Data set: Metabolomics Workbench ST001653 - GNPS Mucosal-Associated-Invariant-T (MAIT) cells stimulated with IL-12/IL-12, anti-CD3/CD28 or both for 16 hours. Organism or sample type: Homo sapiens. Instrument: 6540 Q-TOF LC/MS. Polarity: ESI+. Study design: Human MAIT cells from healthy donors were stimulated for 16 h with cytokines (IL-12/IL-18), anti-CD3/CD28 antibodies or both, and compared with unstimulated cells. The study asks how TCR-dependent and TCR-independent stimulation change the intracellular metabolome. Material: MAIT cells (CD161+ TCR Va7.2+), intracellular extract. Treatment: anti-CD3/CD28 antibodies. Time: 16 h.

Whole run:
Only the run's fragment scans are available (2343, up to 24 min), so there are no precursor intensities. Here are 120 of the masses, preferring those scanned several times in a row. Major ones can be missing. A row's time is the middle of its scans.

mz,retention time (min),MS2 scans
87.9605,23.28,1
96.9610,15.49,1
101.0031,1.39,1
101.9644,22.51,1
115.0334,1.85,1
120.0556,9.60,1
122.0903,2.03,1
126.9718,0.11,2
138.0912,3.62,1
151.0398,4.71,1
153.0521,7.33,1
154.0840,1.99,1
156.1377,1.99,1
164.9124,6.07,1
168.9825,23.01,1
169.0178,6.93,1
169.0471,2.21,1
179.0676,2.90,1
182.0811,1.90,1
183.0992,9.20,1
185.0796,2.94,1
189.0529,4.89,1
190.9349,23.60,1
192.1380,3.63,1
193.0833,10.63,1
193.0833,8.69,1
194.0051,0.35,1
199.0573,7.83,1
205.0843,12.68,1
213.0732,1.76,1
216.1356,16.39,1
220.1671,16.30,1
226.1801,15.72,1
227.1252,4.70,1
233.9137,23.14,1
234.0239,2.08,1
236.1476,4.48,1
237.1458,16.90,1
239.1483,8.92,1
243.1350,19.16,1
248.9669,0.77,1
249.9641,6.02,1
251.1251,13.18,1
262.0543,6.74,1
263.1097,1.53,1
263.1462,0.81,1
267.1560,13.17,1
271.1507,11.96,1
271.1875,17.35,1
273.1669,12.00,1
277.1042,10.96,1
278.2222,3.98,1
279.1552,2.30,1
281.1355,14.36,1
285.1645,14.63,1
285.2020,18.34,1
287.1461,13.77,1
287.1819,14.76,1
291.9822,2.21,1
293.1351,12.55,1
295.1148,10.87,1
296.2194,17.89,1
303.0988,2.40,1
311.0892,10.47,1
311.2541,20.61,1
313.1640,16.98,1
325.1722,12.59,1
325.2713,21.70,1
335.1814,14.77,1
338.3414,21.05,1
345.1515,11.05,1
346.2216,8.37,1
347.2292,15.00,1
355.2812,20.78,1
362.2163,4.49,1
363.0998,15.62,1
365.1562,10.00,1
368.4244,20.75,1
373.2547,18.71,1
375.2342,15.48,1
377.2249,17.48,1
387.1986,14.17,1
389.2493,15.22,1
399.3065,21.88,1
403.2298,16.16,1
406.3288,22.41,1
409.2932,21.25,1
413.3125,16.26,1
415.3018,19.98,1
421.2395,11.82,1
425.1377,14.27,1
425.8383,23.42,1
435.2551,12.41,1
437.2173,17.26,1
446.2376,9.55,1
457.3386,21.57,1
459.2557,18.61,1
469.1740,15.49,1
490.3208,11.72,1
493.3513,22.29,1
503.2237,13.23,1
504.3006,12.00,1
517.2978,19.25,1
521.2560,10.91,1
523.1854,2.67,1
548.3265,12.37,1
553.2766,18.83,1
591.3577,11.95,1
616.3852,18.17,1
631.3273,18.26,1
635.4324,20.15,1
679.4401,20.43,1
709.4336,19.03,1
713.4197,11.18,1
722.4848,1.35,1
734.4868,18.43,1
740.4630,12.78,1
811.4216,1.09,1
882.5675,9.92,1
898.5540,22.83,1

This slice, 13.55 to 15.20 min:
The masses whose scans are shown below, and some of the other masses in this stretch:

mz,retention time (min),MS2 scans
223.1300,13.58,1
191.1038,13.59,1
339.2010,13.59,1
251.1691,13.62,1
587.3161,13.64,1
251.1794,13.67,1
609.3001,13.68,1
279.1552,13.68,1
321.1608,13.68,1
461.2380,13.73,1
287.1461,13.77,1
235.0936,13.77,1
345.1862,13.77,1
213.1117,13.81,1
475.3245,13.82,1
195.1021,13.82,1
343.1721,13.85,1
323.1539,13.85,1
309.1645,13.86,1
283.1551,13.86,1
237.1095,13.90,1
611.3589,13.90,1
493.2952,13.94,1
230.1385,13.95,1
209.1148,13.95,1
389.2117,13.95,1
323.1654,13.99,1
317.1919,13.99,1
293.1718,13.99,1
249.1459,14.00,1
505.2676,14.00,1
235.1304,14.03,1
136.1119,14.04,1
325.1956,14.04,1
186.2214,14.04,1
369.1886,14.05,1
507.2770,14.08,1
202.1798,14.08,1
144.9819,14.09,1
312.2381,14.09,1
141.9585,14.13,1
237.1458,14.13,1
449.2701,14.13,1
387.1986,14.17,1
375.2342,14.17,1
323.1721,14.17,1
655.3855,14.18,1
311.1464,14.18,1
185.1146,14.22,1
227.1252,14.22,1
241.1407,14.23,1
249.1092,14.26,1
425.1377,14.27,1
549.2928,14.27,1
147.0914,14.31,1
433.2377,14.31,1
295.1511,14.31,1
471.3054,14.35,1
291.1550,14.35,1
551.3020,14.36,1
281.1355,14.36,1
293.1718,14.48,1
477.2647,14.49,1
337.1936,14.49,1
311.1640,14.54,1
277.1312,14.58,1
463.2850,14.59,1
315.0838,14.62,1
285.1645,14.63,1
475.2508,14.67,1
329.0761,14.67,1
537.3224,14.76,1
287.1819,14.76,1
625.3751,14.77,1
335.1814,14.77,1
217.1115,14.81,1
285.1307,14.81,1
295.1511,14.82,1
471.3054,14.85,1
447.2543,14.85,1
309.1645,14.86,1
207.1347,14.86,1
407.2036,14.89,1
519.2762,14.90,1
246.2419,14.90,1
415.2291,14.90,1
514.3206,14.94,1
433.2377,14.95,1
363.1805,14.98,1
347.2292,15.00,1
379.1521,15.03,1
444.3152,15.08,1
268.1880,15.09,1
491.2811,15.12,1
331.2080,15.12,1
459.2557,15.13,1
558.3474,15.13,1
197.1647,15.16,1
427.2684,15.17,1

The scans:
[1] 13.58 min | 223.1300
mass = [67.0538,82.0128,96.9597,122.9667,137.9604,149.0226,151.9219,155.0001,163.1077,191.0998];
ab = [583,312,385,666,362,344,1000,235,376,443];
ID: Mass differences fit C2H4O2 to 163.1077. Fragments with one fitting formula: 67.0538 C5H7+. Formula: undetermined. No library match.

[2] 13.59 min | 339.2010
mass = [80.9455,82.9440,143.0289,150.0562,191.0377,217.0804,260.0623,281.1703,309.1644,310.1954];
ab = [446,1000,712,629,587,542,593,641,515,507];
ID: Formula: undetermined. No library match.

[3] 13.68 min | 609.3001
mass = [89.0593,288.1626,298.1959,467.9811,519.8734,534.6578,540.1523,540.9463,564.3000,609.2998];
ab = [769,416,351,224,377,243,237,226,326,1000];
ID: Fragments with one fitting formula: 89.0593 C4H9O2+. Commonly read as 89.0593 (polyethylene glycol unit), though other structures fit. Formula: undetermined. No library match.

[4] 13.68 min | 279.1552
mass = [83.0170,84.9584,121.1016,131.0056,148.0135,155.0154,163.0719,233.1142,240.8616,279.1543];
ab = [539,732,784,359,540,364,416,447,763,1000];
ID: Mass differences fit C2H6O to 233.1142. Fragments with one fitting formula: 121.1016 C9H13+. Formula: undetermined. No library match.

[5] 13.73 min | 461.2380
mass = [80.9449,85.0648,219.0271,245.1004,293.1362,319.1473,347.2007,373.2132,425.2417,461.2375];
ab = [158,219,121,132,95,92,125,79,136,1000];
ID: Fragments with one fitting formula: 85.0648 C5H9O+. Formula: undetermined. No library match.

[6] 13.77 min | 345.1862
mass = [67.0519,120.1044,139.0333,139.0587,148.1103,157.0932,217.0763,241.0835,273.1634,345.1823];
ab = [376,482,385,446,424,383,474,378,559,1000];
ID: Formula: undetermined. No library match.

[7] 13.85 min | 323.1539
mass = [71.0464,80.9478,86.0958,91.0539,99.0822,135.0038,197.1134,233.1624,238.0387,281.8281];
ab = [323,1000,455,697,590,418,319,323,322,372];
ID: Fragments with one fitting formula: 91.0539 C7H7+, 86.0958 C5H12N+. Commonly read as 91.0539 (benzyl or tropylium), 86.0958 (leucine or isoleucine immonium), though other structures fit. Formula: undetermined. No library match.

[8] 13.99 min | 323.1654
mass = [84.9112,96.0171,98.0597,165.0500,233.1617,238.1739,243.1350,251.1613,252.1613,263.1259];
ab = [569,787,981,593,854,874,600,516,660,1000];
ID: Formula: undetermined. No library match.

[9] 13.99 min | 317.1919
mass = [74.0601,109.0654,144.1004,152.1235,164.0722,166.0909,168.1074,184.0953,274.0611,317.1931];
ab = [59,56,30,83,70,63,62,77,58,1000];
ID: Fragments with one fitting formula: 109.0654 C7H9O+, 74.0601 C3H8NO+. Formula: undetermined. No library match.

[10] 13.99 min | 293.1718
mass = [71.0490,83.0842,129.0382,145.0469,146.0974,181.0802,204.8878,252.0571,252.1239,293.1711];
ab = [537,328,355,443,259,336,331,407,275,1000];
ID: Formula: undetermined. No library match.

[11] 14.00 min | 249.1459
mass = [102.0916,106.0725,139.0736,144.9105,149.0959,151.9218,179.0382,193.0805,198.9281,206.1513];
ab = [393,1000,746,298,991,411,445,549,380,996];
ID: Fragments with one fitting formula: 102.0916 C5H12NO+. Formula: undetermined. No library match.

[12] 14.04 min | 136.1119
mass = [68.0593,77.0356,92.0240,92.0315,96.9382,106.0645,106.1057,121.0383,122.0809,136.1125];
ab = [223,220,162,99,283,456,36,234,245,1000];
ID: Ion formula probably C9H14N+.

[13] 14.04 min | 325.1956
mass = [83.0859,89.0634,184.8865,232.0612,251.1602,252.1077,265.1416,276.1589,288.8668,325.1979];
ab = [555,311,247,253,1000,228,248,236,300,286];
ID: Fragments with one fitting formula: 83.0859 C6H11+. Formula: undetermined. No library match.

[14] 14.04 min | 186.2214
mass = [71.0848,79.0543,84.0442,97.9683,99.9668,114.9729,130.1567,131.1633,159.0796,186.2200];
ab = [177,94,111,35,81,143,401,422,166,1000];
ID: Composition C12H28N+; not identified further. Much of the strong signal is not assigned to this ion.

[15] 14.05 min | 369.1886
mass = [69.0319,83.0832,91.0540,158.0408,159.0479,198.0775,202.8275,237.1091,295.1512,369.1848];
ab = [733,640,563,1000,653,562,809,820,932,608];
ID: Fragments with one fitting formula: 91.0540 C7H7+. Commonly read as 91.0540 (benzyl or tropylium), though other structures fit. Formula: undetermined. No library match.

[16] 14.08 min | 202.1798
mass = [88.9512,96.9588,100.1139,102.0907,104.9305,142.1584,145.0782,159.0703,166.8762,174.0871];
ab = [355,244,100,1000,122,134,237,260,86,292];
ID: Likely formula C11H23NO2 ([M+H]+, ion C11H24NO2+). Much of the strong signal is not assigned to this ion.

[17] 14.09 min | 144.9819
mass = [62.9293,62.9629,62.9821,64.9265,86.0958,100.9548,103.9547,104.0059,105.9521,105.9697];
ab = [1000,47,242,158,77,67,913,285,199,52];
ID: Likely inorganic or metal-containing ion.

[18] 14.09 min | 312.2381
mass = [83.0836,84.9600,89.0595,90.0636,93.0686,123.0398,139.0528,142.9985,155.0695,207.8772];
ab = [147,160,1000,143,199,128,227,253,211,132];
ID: Fragments with one fitting formula: 89.0595 C4H9O2+. Commonly read as 89.0595 (polyethylene glycol unit), though other structures fit. Formula: undetermined. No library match.

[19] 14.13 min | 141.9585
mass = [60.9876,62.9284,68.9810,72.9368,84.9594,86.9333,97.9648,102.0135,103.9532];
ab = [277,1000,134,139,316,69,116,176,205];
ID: Likely inorganic or metal-containing ion.

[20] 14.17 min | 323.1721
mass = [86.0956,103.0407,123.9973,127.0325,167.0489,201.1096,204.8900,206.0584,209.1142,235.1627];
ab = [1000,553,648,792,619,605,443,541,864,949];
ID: Fragments with one fitting formula: 86.0956 C5H12N+. Commonly read as 86.0956 (leucine or isoleucine immonium), though other structures fit. Formula: undetermined. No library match.

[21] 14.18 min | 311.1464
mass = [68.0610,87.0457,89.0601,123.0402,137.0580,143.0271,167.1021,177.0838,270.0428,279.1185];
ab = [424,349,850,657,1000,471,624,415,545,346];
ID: Ion formula probably C14H24NaO6+. This scan alone may not settle the call.

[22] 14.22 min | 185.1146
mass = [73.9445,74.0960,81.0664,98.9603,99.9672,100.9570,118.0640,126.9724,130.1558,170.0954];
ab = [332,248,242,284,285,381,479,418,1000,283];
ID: Fragments with one fitting formula: 74.0960 C4H12N+. Formula: undetermined. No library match.

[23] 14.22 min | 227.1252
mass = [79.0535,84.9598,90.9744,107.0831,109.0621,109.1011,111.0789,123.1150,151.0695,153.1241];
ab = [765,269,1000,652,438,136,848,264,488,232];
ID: Mass differences fit C2H2O3 to 153.1241. Fragments with one fitting formula: 79.0535 C6H7+. Formula: undetermined. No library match.

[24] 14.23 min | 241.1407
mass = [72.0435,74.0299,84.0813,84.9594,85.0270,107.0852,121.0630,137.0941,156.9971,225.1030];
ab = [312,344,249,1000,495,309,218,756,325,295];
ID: Formula: undetermined. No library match.

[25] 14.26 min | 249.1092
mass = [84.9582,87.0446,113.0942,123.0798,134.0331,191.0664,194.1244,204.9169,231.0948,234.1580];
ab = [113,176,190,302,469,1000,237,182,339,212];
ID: Ion formula probably C12H18NaO4+.
Assigned peaks: 191.0664: C9H12NaO3+ (loss of C3H6O) | 123.0798: C8H11O+ | 87.0446: C4H7O2+

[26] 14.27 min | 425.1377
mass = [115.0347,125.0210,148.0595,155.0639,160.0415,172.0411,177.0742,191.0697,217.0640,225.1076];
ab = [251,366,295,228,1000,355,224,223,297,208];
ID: [M+H]+ of C19H24N2O7S; a weak lead is Furbucillin, CC(C)CC(OC(=O)c1ccco1)C(=O)NC1C(=O)N2C1SC(C)(C)C2C(=O)O or something close to it.
Assigned peaks: 225.1076: C7H17N2O6+ | 191.0697: C11H11O3+ | 160.0415: C6H10NO2S+ | 155.0639: C7H11N2S+ | 148.0595: C5H10NO4+

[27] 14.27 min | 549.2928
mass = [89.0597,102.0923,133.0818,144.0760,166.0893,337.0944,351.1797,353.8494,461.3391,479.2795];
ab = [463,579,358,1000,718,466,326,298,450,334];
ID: Fragments with one fitting formula: 144.0760 C5H10N3O2+, 89.0597 C4H9O2+. Commonly read as 89.0597 (polyethylene glycol unit), though other structures fit. Formula: undetermined. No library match.

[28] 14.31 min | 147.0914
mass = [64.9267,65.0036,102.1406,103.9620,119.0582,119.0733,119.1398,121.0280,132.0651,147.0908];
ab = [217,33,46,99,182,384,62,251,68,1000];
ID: Likely formula C9H10N2 ([M+H]+, ion C9H11N2+).

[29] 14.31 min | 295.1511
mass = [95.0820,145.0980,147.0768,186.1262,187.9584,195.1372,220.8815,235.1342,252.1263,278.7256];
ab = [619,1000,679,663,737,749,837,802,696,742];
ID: Ion formula probably C14H24NaO5+. This spectrum alone may not be enough to confirm it. Much of the strong signal is not assigned to this ion.

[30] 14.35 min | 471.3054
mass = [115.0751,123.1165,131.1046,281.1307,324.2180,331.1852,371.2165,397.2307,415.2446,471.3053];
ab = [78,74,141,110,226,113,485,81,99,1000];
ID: Fragments with one fitting formula: 123.1165 C9H15+. Formula candidates: C24H43N2O7+, score 0.15. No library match.

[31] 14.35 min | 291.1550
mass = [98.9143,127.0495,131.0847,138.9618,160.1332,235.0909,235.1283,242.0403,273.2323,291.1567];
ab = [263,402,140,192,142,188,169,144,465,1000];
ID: Fragments with one fitting formula: 160.1332 C8H18NO2+, 127.0495 C5H7N2O2+. Formula: undetermined. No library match.

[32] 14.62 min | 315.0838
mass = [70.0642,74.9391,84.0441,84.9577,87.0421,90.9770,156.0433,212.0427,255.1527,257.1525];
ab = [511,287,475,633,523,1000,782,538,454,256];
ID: Fragments with one fitting formula: 84.0441 C4H6NO+, 70.0642 C4H8N+. Commonly read as 84.0441 (glutamate or glutamine fragment), 70.0642 (proline immonium), though other structures fit. Formula: undetermined. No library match.

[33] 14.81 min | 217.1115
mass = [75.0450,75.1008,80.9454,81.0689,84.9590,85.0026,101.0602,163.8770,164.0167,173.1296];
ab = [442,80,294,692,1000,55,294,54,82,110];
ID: Formula: undetermined. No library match.

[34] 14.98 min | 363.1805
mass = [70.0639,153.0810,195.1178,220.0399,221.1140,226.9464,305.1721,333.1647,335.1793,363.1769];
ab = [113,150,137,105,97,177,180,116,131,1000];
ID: Formula: undetermined. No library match.

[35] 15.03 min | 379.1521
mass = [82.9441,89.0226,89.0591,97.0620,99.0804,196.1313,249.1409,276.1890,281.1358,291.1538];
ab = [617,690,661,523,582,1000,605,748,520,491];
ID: Fragments with one fitting formula: 99.0804 C6H11O+, 89.0591 C4H9O2+, 89.0226 C3H5O3+. Commonly read as 89.0591 (polyethylene glycol unit), though other structures fit. Formula: undetermined. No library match.

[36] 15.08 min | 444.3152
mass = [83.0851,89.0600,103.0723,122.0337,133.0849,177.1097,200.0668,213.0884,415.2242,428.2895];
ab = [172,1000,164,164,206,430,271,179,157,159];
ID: Fragments with one fitting formula: 122.0337 C5H4N3O+, 89.0600 C4H9O2+, 83.0851 C6H11+. Commonly read as 89.0600 (polyethylene glycol unit), though other structures fit. Formula: undetermined. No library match.

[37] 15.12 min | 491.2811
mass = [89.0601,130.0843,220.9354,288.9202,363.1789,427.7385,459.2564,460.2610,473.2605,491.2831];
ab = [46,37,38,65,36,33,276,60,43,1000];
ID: Fragments with one fitting formula: 89.0601 C4H9O2+. Commonly read as 89.0601 (polyethylene glycol unit), though other structures fit. Formula: undetermined. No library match.

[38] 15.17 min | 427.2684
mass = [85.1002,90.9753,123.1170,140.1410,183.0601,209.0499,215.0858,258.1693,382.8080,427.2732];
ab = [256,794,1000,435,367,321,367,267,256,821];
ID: Fragments with one fitting formula: 123.1170 C9H15+, 85.1002 C6H13+. Formula: undetermined. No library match.

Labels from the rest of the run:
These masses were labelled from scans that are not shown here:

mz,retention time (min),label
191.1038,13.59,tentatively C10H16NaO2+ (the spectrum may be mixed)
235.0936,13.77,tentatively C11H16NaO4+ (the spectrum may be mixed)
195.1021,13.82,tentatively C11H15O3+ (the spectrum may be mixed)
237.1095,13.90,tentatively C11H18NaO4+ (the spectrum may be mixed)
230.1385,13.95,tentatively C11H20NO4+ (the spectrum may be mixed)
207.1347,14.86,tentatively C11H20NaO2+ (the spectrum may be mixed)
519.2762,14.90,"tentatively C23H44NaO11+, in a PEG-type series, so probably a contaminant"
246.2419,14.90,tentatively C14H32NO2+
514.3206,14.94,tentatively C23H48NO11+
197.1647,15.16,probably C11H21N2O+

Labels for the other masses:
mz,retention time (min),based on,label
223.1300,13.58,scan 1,no label
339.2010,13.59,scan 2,no label
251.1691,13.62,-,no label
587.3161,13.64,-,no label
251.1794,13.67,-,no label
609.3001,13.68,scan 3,no label
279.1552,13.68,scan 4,no label
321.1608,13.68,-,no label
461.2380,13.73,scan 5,no label
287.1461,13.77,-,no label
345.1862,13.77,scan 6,no label
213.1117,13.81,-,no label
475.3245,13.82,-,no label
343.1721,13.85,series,"likely an ethoxylated polymer, one of a series with steps of C2H4O"
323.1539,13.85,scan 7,no label
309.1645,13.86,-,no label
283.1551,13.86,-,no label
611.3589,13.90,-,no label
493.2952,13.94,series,"likely an ethoxylated polymer, one of a series with steps of C2H4O"
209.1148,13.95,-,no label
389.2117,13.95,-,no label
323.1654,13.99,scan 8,no label
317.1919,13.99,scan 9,no label
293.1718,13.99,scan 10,no label
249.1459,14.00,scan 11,no label
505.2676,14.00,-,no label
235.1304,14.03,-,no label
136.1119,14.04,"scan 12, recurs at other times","tentatively C9H14N+ (perhaps background, or a peak's tail)"
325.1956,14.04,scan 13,no label
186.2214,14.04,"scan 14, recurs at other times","probably C12H28N+ (the spectrum may be mixed) (perhaps background, or a peak's tail)"
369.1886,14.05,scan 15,no label
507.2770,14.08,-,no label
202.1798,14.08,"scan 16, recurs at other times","probably C11H23NO2 [M+H]+ (the spectrum may be mixed) (perhaps background, or a peak's tail)"
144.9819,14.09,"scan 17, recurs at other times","probably an inorganic or metal-containing ion (perhaps background, or a peak's tail)"
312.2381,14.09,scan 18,no label
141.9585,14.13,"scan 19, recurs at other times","probably an inorganic or metal-containing ion (perhaps background, or a peak's tail)"
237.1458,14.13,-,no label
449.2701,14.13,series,"likely an ethoxylated polymer, one of a series with steps of C2H4O"
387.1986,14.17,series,"likely an ethoxylated polymer, one of a series with steps of C2H4O"
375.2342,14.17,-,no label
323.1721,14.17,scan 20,no label
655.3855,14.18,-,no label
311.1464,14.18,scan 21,tentatively C14H24NaO6+
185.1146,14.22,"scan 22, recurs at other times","no label (perhaps background, or a peak's tail)"
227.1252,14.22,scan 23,no label
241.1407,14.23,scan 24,no label
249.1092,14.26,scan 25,tentatively C12H18NaO4+
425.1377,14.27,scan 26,"tentatively Furbucillin or an isomer, C19H24N2O7S [M+H]+"
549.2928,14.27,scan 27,no label
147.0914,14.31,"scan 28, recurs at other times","probably C9H10N2 [M+H]+ (perhaps background, or a peak's tail)"
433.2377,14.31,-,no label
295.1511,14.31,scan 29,tentatively C14H24NaO5+ (the spectrum may be mixed)
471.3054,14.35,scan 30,no label
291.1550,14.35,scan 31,no label
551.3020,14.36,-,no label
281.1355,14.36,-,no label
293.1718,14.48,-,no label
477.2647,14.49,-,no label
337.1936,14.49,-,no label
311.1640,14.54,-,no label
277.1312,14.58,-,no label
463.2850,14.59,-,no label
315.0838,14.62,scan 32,no label
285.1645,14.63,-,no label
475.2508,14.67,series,"likely an ethoxylated polymer, one of a series with steps of C2H4O"
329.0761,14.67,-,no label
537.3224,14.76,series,"likely an ethoxylated polymer, one of a series with steps of C2H4O"
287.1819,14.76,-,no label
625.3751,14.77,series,"likely an ethoxylated polymer, one of a series with steps of C2H4O"
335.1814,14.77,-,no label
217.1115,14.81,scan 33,no label
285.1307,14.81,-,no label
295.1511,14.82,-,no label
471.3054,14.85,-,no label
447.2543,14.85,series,"likely an ethoxylated polymer, one of a series with steps of C2H4O"
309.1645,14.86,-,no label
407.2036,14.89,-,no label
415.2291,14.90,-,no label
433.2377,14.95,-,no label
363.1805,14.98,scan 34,no label
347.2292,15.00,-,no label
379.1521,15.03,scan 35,no label
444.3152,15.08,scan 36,no label
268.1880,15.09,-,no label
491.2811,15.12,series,"likely an ethoxylated polymer, one of a series with steps of C2H4O"
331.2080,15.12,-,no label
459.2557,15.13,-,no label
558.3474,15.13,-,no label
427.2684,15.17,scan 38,no label